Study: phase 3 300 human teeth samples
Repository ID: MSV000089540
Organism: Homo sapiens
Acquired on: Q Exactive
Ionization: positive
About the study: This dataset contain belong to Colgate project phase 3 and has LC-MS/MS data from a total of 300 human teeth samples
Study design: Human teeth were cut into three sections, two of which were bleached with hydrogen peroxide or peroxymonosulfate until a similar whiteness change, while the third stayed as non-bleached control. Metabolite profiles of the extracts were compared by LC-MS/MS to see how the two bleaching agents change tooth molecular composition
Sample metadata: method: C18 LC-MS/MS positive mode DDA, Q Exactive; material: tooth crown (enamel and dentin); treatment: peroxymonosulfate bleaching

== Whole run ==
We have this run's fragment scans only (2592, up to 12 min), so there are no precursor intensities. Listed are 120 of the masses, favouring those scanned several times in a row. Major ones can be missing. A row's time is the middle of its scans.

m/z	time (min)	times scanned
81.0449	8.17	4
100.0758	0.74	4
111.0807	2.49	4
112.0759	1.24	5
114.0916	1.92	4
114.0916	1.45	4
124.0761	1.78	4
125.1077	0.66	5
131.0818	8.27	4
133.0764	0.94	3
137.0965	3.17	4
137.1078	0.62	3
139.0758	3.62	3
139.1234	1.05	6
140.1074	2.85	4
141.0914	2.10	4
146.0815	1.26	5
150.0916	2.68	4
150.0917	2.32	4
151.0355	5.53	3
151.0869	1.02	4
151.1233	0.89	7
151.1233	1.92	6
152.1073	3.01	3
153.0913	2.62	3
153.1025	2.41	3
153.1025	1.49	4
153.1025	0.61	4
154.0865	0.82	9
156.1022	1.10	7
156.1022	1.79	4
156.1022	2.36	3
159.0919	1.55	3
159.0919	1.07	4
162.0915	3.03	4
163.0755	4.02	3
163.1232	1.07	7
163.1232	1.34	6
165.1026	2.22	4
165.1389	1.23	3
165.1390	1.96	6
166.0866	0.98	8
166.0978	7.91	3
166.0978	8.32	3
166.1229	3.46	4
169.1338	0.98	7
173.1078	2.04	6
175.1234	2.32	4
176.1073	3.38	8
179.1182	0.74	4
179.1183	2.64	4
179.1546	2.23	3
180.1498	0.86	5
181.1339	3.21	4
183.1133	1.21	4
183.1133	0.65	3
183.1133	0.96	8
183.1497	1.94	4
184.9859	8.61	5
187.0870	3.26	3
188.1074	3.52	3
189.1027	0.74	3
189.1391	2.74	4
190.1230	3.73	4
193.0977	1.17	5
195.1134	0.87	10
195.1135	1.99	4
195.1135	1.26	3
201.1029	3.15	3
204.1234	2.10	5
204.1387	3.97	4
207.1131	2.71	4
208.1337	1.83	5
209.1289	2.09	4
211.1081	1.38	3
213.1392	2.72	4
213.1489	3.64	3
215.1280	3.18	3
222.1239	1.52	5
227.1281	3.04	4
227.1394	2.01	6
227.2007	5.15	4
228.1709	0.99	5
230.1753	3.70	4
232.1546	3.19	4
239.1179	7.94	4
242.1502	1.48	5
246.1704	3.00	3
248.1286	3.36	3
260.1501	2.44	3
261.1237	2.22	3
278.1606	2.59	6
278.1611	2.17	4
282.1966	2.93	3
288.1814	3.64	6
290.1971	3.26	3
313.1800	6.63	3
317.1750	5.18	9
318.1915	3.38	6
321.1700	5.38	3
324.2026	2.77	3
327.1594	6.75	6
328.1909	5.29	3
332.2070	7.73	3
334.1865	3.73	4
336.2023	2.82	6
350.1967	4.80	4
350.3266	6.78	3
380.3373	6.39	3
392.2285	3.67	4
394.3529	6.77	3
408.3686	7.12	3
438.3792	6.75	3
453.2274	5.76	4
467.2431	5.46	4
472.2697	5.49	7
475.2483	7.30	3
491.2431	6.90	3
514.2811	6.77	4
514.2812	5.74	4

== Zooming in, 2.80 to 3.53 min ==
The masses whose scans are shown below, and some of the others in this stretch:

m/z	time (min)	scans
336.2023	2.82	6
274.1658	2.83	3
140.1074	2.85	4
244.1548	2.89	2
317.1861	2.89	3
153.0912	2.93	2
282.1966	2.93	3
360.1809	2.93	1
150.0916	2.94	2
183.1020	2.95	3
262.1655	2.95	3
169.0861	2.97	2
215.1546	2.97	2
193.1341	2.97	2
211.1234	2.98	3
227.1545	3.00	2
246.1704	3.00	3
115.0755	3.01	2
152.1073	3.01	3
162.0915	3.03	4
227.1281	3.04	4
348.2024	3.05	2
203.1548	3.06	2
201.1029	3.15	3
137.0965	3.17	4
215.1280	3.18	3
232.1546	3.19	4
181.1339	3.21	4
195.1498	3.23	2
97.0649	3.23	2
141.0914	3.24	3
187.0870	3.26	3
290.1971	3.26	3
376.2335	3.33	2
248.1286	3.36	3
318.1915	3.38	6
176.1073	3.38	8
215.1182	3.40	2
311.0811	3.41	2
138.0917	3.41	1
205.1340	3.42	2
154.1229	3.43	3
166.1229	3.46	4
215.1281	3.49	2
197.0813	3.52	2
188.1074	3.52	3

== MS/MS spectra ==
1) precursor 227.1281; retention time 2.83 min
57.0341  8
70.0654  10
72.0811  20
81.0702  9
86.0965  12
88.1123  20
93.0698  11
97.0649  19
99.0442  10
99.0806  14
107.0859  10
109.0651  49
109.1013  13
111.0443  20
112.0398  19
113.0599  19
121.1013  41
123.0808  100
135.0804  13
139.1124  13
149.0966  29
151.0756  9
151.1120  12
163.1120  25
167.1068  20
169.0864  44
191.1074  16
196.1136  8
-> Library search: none. No confident formula. Mass differences fit 2 H2O to 191.1074, C2H4O2 to 167.1068, CH2O2 + H2O to 163.1120. Fragments with one fitting formula: 169.0864 C9H13O3+, 149.0966 C10H13O+, 123.0808 C8H11O+, 121.1013 C9H13+, 109.0651 C7H9O+.

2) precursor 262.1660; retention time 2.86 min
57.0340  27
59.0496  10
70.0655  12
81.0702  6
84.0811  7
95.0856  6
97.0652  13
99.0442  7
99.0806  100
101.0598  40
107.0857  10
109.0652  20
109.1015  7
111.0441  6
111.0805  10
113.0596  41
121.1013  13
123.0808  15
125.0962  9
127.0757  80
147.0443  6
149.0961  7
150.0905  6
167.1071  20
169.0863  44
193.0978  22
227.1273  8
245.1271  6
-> Likely formula C12H20O5 ([M+NH4]+, ion C12H24NO5+). Confidence 0.95.

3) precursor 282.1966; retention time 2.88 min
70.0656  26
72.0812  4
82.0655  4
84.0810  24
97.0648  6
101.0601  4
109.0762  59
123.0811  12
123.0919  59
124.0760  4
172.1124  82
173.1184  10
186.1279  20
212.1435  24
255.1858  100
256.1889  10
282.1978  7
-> Composition C18H24N3+; not identified further. Confidence 0.96.

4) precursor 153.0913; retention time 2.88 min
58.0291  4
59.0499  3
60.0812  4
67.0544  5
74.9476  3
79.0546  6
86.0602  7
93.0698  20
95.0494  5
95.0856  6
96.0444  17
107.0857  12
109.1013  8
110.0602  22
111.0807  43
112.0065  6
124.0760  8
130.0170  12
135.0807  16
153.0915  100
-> Composition C9H13O2+; not identified further. Confidence 0.99.

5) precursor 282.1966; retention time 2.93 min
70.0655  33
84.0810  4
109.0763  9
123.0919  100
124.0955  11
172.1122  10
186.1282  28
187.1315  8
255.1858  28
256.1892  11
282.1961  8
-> Composition C18H24N3+; not identified further. Confidence 0.96.

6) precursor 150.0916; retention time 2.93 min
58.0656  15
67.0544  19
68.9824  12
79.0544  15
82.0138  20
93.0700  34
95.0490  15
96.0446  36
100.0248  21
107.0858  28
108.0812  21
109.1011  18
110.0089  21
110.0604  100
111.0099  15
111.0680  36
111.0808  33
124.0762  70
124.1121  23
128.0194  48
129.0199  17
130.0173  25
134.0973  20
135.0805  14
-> Composition C9H12NO+; not identified further. Confidence 0.93.

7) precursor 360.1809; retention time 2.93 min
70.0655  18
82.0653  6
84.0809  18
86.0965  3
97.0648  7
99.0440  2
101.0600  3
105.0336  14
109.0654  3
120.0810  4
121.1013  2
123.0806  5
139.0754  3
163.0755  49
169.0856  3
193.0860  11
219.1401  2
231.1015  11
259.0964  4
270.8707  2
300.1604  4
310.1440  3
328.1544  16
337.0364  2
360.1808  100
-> Composition C20H26NO5+; not identified further. Confidence 0.98.

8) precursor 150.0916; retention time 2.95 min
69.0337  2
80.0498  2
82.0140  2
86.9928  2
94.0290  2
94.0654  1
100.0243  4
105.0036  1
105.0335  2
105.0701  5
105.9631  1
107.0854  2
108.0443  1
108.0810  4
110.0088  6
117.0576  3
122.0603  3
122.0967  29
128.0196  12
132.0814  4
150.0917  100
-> Composition C9H12NO+; not identified further. Confidence 0.96.

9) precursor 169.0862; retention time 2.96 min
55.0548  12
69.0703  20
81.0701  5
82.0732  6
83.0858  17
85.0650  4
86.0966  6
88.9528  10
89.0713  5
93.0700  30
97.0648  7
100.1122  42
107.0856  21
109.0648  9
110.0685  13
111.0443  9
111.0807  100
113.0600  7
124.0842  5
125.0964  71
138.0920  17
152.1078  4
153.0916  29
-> Composition C9H13O3+; not identified further. Confidence 1.00.

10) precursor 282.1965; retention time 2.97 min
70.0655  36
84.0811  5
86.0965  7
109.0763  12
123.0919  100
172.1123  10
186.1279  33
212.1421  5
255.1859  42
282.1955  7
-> Composition C18H24N3+; not identified further. Confidence 0.96.

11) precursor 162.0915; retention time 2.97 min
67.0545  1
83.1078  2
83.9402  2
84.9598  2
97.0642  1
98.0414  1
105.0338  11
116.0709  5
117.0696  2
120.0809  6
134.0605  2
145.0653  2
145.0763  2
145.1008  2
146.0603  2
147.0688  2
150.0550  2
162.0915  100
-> Likely formula C10H11NO ([M+H]+, ion C10H12NO+). Confidence 0.92.

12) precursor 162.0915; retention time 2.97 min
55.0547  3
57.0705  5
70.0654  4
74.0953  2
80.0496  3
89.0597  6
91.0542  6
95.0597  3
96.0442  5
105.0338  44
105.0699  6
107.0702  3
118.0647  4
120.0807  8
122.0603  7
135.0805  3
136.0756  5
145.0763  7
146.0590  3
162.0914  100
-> Composition C10H12NO+; not identified further. Confidence 0.99.

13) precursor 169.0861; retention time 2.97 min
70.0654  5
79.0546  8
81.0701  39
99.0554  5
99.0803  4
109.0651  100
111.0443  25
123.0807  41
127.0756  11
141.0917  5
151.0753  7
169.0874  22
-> Composition C9H13O3+; not identified further. Confidence 1.00.

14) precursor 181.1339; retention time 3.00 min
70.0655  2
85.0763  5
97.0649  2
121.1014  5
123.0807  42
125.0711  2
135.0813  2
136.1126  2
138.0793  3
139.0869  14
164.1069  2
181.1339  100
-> Composition C10H17N2O+; not identified further. Confidence 1.00.

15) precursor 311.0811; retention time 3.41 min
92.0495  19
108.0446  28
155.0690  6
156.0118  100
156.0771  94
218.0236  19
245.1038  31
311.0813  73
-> Putatively Sulfadimethoxine (C12H14N4O4S, [M+H]+): COc1cc(NS(=O)(=O)c2ccc(N)cc2)nc(OC)n1

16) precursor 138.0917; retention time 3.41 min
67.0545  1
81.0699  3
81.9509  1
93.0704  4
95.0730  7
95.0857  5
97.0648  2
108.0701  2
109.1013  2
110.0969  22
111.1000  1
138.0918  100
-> Likely formula C8H11NO ([M+H]+, ion C8H12NO+). Confidence 0.91.
Structure candidates for C8H11NO [M+H]+, most likely first:
3,4,5-trimethyl-1H-pyrrole-2-carbaldehyde, Cc1[nH]c(C=O)c(C)c1C, p=0.11
something else, p=0.89

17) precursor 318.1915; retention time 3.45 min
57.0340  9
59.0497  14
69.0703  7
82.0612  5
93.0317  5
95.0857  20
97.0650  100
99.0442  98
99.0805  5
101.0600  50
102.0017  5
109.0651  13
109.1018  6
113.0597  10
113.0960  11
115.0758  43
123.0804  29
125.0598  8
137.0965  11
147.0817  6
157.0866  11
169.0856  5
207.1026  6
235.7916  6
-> Likely formula C15H24O6 ([M+NH4]+, ion C15H28NO6+). Confidence 0.90.
Structure candidates for C15H24O6 [M+NH4]+, most likely first:
CC=COC1C(C2COC(C)(C)O2)OC2OC(C)(C)OC21, p=0.11
something else, p=0.89

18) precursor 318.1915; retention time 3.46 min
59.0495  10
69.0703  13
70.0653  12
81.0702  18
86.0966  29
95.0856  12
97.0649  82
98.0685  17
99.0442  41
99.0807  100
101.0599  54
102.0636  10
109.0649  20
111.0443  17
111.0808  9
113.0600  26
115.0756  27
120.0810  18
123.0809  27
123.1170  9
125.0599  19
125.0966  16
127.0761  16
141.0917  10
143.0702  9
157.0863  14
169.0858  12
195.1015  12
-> Composition C15H28NO6+; not identified further. Confidence 0.99.

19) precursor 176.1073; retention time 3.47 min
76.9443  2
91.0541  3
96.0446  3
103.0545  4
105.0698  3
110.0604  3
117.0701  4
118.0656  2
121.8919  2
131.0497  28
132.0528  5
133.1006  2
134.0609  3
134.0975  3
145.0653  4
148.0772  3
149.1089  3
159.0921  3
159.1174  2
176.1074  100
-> Likely formula C11H13NO ([M+H]+, ion C11H14NO+). Confidence 0.91.
Structure candidates for C11H13NO [M+H]+, most likely first:
5-APB, CC(N)Cc1ccc2occc2c1, p=0.14
something else, p=0.86

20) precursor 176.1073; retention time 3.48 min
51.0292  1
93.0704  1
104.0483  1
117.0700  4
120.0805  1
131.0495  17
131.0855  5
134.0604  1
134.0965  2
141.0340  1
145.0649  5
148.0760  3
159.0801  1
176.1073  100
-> Composition C11H14NO+; not identified further. Confidence 1.00.

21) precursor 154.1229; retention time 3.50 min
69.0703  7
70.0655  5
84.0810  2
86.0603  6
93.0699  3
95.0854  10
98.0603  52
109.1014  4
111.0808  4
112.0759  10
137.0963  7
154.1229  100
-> Composition C9H16NO+; not identified further. Confidence 1.00.

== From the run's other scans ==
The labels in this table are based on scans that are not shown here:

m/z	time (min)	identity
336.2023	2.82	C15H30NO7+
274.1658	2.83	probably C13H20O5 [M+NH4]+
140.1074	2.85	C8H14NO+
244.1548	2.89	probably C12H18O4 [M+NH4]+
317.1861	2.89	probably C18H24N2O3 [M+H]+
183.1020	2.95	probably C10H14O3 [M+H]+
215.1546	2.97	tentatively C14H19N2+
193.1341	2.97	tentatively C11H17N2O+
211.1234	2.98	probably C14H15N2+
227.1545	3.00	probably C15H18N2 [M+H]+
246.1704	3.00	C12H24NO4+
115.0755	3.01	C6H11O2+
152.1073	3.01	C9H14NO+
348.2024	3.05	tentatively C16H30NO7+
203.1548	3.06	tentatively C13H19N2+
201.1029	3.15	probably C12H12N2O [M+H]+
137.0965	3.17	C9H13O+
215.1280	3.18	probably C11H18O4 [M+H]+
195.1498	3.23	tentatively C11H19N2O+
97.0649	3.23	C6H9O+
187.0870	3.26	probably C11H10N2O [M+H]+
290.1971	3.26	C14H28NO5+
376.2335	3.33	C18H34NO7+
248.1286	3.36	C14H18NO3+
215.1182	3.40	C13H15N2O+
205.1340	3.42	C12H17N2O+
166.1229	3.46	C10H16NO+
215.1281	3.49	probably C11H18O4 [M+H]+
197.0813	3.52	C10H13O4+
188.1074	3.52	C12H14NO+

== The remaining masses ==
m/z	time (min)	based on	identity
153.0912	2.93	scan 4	C9H13O2+
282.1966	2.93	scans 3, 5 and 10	C18H24N3+
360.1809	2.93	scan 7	C20H26NO5+
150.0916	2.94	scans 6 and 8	C9H12NO+
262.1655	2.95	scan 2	probably C12H20O5 [M+NH4]+
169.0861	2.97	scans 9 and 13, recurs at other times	C9H13O3+ (perhaps background, or a peak's tail)
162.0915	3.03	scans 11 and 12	probably C10H11NO [M+H]+
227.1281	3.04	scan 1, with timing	probably [M+H-H2O]+ of the molecule that gives 262.1655 (C12H20O5)
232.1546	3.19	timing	probably [M+NH4]+ of the molecule that gives 215.1280 (C11H18O4)
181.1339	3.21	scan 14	C10H17N2O+
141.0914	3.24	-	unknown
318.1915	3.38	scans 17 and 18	probably C15H24O6 [M+NH4]+
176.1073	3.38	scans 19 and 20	probably C11H13NO [M+H]+
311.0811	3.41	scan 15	putatively Sulfadimethoxine, C12H14N4O4S [M+H]+, often an added standard
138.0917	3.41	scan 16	probably C8H11NO [M+H]+
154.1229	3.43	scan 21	C9H16NO+

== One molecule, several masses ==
- At 2.95 min, 2 masses probably come from one molecule, C12H20O5: 262.1655 [M+NH4]+ and 227.1281 [M+H-H2O]+.
- At 3.18 min, 2 masses probably come from one molecule, C11H18O4: 215.1280 [M+H]+ and 232.1546 [M+NH4]+.